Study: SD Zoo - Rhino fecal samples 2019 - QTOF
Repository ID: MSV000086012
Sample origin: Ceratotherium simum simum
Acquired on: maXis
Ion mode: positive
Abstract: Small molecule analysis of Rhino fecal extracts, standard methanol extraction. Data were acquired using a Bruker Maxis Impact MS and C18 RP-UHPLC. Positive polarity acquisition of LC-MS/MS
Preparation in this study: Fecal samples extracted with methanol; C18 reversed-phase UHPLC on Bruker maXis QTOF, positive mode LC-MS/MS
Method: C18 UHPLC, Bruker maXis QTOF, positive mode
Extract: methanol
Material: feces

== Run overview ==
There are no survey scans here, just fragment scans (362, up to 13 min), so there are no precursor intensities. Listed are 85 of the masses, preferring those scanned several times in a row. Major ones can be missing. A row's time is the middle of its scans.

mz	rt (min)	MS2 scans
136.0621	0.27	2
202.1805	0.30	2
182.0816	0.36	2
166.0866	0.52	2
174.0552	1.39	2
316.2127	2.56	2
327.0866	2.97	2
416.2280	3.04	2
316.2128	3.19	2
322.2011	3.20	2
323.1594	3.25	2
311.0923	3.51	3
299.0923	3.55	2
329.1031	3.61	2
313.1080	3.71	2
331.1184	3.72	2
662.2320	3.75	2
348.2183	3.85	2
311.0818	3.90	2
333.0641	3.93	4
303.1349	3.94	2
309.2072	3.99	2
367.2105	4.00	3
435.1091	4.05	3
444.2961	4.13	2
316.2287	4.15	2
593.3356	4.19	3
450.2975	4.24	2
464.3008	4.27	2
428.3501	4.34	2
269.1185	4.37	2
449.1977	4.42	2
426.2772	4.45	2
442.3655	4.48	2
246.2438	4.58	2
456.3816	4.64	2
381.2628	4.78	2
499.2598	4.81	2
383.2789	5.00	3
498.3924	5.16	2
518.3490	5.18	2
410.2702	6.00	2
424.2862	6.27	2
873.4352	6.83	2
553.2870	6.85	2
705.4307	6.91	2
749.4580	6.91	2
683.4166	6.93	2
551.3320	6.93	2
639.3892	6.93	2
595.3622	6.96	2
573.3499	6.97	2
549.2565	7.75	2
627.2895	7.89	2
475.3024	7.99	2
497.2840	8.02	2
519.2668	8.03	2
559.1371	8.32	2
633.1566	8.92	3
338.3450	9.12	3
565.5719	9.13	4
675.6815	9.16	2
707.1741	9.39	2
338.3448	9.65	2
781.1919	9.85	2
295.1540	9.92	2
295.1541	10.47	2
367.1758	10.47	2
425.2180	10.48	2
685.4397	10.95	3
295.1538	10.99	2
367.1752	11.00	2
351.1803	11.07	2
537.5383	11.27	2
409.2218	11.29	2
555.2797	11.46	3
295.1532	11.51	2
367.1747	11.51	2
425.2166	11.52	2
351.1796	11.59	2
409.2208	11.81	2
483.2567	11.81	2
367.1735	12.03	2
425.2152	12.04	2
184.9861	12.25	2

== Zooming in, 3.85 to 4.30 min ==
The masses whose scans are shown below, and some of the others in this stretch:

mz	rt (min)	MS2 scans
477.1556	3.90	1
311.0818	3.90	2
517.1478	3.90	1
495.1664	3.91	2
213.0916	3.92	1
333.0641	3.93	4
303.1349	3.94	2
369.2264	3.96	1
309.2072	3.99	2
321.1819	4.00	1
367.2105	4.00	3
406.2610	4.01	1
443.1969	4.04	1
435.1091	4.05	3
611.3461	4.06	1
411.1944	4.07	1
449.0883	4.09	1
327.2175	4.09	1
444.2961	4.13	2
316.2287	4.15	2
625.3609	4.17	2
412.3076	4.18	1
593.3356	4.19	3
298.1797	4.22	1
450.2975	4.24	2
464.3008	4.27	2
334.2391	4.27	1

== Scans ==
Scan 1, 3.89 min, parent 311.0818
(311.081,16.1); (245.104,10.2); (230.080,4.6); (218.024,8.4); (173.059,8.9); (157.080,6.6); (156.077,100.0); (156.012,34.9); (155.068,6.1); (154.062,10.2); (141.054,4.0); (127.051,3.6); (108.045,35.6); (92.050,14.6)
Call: [M+H]+ of C12H14N4O4S, probably Sulfadimethoxine, COc1cc(NS(=O)(=O)c2ccc(N)cc2)nc(OC)n1.
Assigned peaks:
m/z 92.050 C6H6N+
m/z 108.045 C6H6NO+
m/z 154.062 C6H8N3O2+
m/z 156.012 C6H6NO2S+
m/z 156.077 C6H10N3O2+
m/z 218.024 C6H8N3O4S+ loss of C6H7N
m/z 245.104 C12H13N4O2+ loss of H2O2S
m/z 311.081 precursor
Candidates for C12H14N4O4S [M+H]+, with the chance of each:
Sulfadimethoxine, COc1cc(NS(=O)(=O)c2ccc(N)cc2)nc(OC)n1 (79%)
sulphamoprine, COc1cc(OC)nc(NS(=O)(=O)c2ccc(N)cc2)n1 (9%)
Sulfadoxine, COc1ncnc(NS(=O)(=O)c2ccc(N)cc2)c1OC (5%)
not listed (7%)

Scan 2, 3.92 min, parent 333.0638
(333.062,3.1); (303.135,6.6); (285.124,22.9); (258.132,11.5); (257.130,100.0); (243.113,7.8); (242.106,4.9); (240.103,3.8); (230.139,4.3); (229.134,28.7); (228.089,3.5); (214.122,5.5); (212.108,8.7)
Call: Comes out with scan 1, and together they fit one molecule, C12H14N4O4S, as [M+H]+ there and [M+Na]+ here. So this ion is probably C12H14N4NaO4S+.

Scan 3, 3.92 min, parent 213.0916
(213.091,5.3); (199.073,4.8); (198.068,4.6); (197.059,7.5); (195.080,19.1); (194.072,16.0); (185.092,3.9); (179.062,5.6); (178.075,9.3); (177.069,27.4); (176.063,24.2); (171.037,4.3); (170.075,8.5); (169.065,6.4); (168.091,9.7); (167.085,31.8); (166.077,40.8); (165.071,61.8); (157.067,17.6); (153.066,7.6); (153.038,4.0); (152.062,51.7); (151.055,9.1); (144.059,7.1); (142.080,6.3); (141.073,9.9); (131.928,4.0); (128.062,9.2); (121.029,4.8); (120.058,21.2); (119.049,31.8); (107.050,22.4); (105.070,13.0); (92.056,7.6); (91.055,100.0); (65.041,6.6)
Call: C14H13O2+; most likely C14H12O2 as [M+H]+. No structure assigned.
Assigned peaks:
m/z 91.055 C7H7+
m/z 105.070 C8H9+
m/z 107.050 C7H7O+
m/z 119.049 C8H7O+ loss of C6H6O
m/z 121.029 C7H5O2+ loss of C7H8
m/z 151.055 C12H7+ loss of C2H6O2
m/z 165.071 C13H9+ loss of CH4O2
m/z 169.065 C12H9O+ loss of C2H4O
m/z 213.091 precursor
Candidates for C14H12O2 [M+H]+, with the chance of each:
3-[(E)-2-(4-hydroxyphenyl)ethenyl]phenol, Oc1ccc(C=Cc2cccc(O)c2)cc1 (8%)
stilbene-4,4'-diol, Oc1ccc(C=Cc2ccc(O)cc2)cc1 (7%)
not listed (85%)

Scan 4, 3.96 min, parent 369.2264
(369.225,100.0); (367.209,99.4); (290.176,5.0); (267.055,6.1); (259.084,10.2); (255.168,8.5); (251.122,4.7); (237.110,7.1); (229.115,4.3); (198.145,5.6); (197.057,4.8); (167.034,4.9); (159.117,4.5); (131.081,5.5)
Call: Ion formula probably C18H34NaO6+.

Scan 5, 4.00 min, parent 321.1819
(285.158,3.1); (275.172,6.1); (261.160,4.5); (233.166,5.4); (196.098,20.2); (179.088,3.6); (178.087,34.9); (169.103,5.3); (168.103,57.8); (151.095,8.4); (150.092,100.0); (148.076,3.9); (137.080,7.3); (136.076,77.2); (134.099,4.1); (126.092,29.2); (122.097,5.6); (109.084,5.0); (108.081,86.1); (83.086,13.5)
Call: C17H25N2O4+; most likely C17H24N2O4 as [M+H]+. No structure assigned.
Assigned peaks:
m/z 83.086 C6H11+
m/z 108.081 C7H10N+
m/z 122.097 C8H12N+
m/z 126.092 C7H12NO+
m/z 136.076 C8H10NO+
m/z 150.092 C9H12NO+
m/z 168.103 C9H14NO2+
m/z 178.087 C10H12NO2+
m/z 196.098 C10H14NO3+
m/z 233.166 C14H21N2O+ loss of C3H4O3
m/z 261.160 C15H21N2O2+ loss of C2H4O2

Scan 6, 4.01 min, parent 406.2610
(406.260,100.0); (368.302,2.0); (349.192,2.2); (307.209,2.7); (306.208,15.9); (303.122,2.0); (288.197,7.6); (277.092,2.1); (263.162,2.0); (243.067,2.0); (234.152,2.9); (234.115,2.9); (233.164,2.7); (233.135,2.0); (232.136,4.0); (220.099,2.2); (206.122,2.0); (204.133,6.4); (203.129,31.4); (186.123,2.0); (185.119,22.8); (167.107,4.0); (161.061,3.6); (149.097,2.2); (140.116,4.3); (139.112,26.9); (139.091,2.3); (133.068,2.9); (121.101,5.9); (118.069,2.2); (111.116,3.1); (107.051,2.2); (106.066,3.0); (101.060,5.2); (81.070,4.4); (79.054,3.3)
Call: Ion formula probably C23H36NO5+. This scan alone may not settle the call.
Assigned peaks:
m/z 79.054 C6H7+
m/z 81.070 C6H9+
m/z 101.060 C5H9O2+
m/z 106.066 C7H8N+
m/z 121.101 C9H13+
m/z 139.112 C9H15O+
m/z 149.097 C10H13O+
m/z 161.061 C10H9O2+
m/z 167.107 C10H15O2+
m/z 185.119 C10H17O3+
m/z 203.129 C10H19O4+
m/z 220.099 C12H14NO3+
m/z 232.136 C14H18NO2+
m/z 234.115 C13H16NO3+
m/z 288.197 C18H26NO2+
m/z 306.208 C18H28NO3+
m/z 406.260 precursor

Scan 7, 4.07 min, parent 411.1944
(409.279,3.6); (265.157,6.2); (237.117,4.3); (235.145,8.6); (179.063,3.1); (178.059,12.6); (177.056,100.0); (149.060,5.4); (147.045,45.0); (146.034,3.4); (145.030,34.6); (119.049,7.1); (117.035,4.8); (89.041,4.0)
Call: [M+H]+ of C23H26N2O5, probably COc1cc(C=CC(=O)NCCCCNC(=O)C=Cc2ccc(O)cc2)ccc1O. Likely class: Cinnamic acids and derivatives.
Assigned peaks:
m/z 117.035 C8H5O+
m/z 119.049 C8H7O+
m/z 145.030 C9H5O2+
m/z 147.045 C9H7O2+ coumaroyl acylium
m/z 149.060 C9H9O2+
m/z 177.056 C10H9O3+ feruloyl acylium
m/z 235.145 C13H19N2O2+
m/z 265.157 C14H21N2O3+
Candidates for C23H26N2O5 [M+H]+, with the chance of each:
COc1cc(C=CC(=O)NCCCCNC(=O)C=Cc2ccc(O)cc2)ccc1O (71%)
Coumaroyl feruloylputrescine, COc1cc(C=CC(=O)N(CCCCN)C(=O)C=Cc2ccc(O)cc2)ccc1O (4%)
not listed (25%)

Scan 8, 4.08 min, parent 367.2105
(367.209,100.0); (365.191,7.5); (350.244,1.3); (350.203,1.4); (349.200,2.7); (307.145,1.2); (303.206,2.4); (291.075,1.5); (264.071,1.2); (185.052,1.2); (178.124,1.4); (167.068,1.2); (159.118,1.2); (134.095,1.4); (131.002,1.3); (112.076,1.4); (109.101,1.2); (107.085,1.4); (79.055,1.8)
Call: Ion formula probably C18H32NaO6+. This scan alone may not settle the call.

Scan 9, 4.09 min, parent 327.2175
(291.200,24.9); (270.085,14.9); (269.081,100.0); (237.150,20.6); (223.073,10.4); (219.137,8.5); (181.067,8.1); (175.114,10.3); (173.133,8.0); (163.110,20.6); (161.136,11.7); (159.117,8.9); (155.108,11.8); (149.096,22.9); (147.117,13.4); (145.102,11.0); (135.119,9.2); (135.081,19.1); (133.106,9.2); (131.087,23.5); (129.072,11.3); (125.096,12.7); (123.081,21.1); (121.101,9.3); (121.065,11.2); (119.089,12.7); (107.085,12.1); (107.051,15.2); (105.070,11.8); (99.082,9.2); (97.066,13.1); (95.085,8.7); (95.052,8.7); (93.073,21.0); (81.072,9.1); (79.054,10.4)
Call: Ion formula probably C18H31O5+.
Assigned peaks:
m/z 79.054 C6H7+
m/z 95.085 C7H11+
m/z 97.066 C6H9O+
m/z 99.082 C6H11O+
m/z 105.070 C8H9+
m/z 107.051 C7H7O+
m/z 107.085 C8H11+
m/z 121.065 C8H9O+
m/z 121.101 C9H13+
m/z 123.081 C8H11O+
m/z 125.096 C8H13O+
m/z 129.072 C10H9+
m/z 131.087 C10H11+
m/z 135.081 C9H11O+
m/z 145.102 C11H13+
m/z 147.117 C11H15+
m/z 149.096 C10H13O+
m/z 155.108 C9H15O2+
m/z 159.117 C12H15+
m/z 173.133 C13H17+
m/z 175.114 C12H15O+
m/z 237.150 C14H21O3+ loss of C4H10O2

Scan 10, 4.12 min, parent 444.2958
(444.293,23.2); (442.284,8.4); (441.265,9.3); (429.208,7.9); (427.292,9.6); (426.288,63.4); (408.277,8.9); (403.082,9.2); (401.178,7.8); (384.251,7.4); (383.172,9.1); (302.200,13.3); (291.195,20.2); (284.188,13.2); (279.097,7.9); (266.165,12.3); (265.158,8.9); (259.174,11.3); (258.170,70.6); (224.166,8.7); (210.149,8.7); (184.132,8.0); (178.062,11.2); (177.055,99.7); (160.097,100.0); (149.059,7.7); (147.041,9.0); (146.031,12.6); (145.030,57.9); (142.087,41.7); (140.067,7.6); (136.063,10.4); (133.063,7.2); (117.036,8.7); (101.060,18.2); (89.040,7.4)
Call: Composition C23H42NO7+; not identified further. This scan alone may not settle the call.
Assigned peaks:
m/z 101.060 C5H9O2+
m/z 142.087 C7H12NO2+
m/z 145.030 C9H5O2+
m/z 160.097 C7H14NO3+
m/z 177.055 C10H9O3+
m/z 210.149 C12H20NO2+
m/z 224.166 C13H22NO2+
m/z 258.170 C13H24NO4+
m/z 284.188 C15H26NO4+
m/z 302.200 C15H28NO5+
m/z 408.277 C23H38NO5+ loss of 2 H2O
m/z 426.288 C23H40NO6+ loss of H2O
m/z 444.293 precursor

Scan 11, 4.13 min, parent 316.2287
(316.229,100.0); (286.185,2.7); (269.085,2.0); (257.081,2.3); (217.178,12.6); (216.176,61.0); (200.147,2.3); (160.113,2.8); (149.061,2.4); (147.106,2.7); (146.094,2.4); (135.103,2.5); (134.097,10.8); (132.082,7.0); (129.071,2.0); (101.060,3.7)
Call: Composition C20H30NO2+; not identified further. This scan alone may not settle the call.
Assigned peaks:
m/z 101.060 C5H9O2+
m/z 132.082 C9H10N+
m/z 134.097 C9H12N+
m/z 149.061 C9H9O2+
m/z 160.113 C11H14N+
m/z 216.176 C15H22N+
m/z 316.229 precursor

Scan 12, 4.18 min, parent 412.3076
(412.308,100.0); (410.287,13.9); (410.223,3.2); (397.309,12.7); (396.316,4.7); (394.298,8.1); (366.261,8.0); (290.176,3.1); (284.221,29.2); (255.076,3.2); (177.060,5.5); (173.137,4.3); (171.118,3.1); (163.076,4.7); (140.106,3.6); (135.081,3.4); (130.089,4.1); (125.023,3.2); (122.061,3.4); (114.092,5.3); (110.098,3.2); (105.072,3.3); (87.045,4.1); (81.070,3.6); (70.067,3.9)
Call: Ion formula probably C23H42NO5+. This scan alone may not settle the call.

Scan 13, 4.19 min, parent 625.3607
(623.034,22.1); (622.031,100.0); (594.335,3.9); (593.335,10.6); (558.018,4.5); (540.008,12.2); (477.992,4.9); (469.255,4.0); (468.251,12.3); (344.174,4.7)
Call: Composition C34H49N4O7+; not identified further. This scan alone may not settle the call. Some main peaks are unassigned, so the spectrum may be mixed.

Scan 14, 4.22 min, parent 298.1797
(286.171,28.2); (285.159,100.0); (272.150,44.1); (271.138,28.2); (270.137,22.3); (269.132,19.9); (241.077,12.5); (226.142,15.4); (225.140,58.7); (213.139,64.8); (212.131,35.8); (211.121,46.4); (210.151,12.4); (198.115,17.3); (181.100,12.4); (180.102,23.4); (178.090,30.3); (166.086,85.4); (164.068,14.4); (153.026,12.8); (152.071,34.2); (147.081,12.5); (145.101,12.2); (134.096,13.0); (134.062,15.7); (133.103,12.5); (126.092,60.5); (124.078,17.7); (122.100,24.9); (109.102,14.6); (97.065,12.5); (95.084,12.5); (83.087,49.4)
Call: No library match. No confident formula. By mass alone: 133.103 C10H13+, 109.102 C8H13+, 83.087 C6H11+.

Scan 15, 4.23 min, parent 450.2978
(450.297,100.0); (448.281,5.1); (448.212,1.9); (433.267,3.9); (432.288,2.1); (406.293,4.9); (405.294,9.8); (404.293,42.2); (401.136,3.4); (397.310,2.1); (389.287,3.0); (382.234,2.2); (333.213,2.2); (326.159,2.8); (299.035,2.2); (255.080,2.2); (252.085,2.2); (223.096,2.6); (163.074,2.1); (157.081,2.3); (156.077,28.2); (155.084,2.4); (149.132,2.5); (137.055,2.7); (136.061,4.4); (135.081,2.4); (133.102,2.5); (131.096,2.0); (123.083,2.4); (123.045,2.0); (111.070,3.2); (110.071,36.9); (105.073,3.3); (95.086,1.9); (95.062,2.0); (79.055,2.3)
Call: C24H40N3O5+; most likely C24H39N3O5 as [M+H]+. No structure assigned.
Assigned peaks:
m/z 79.055 C6H7+
m/z 95.062 C5H7N2+
m/z 95.086 C7H11+
m/z 110.071 C5H8N3+
m/z 123.045 C7H7O2+
m/z 133.102 C10H13+
m/z 135.081 C9H11O+
m/z 136.061 C4H10NO4+
m/z 156.077 C6H10N3O2+
m/z 382.234 C19H32N3O5+ loss of C5H8
m/z 404.293 C23H38N3O3+ loss of CH2O2
m/z 432.288 C24H38N3O4+ loss of H2O
m/z 450.297 precursor

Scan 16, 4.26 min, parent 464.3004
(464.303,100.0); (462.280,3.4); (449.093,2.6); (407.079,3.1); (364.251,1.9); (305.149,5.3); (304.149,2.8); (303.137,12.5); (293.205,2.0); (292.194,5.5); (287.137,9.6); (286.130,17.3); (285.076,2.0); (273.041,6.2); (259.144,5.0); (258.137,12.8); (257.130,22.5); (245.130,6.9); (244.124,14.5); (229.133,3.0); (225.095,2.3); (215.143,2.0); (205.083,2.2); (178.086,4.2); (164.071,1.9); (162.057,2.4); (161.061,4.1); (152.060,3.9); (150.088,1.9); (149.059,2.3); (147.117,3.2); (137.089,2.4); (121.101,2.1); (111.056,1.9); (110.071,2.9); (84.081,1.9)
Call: Ion formula probably C26H42NO6+. This scan alone may not settle the call.

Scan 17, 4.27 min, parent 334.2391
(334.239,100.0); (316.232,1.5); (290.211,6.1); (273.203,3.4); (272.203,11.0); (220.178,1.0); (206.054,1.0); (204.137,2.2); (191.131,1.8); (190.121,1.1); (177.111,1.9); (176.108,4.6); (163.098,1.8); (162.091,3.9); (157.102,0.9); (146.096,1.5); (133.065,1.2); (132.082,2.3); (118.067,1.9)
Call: C20H32NO3+; most likely C20H31NO3 as [M+H]+. No structure assigned.
Assigned peaks:
m/z 118.067 C8H8N+
m/z 132.082 C9H10N+
m/z 133.065 C9H9O+
m/z 157.102 C12H13+
m/z 162.091 C10H12NO+
m/z 176.108 C11H14NO+
m/z 272.203 C18H26NO+ loss of C2H6O2
m/z 290.211 C18H28NO2+ loss of C2H4O
m/z 334.239 precursor

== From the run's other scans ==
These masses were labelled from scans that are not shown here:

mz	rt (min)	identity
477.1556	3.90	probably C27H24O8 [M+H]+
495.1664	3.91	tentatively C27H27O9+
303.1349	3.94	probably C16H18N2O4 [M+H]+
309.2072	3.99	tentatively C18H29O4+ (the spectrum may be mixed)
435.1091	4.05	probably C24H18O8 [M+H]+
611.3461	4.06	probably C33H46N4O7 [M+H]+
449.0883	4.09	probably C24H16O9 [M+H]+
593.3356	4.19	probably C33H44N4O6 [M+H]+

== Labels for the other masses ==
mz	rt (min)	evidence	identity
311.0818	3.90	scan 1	likely Sulfadimethoxine, C12H14N4O4S [M+H]+, often an added standard
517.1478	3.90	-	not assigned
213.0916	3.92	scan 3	probably C14H12O2 [M+H]+
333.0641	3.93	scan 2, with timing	probably [M+Na]+ of the molecule that gives 311.0818 (likely Sulfadimethoxine), often an added standard
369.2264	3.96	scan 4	tentatively C18H34NaO6+
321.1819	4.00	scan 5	probably C17H24N2O4 [M+H]+
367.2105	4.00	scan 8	tentatively C18H32NaO6+
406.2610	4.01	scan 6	tentatively C23H36NO5+
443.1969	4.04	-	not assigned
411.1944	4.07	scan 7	likely COc1cc(C=CC(=O)NCCCCNC(=O)C=Cc2ccc(O)cc2)ccc1O, C23H26N2O5 [M+H]+
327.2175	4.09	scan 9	tentatively C18H31O5+
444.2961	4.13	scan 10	probably C23H42NO7+
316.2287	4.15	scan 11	probably C20H30NO2+
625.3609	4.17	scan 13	probably C34H49N4O7+ (the spectrum may be mixed)
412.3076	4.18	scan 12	tentatively C23H42NO5+
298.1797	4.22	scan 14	not assigned
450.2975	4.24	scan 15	probably C24H39N3O5 [M+H]+
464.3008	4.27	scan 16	tentatively C26H42NO6+
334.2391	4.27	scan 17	probably C20H31NO3 [M+H]+

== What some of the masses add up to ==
- At 3.90 min, 2 masses probably come from one molecule, likely Sulfadimethoxine (C12H14N4O4S), often an added standard: 311.0818 [M+H]+ and 333.0641 [M+Na]+.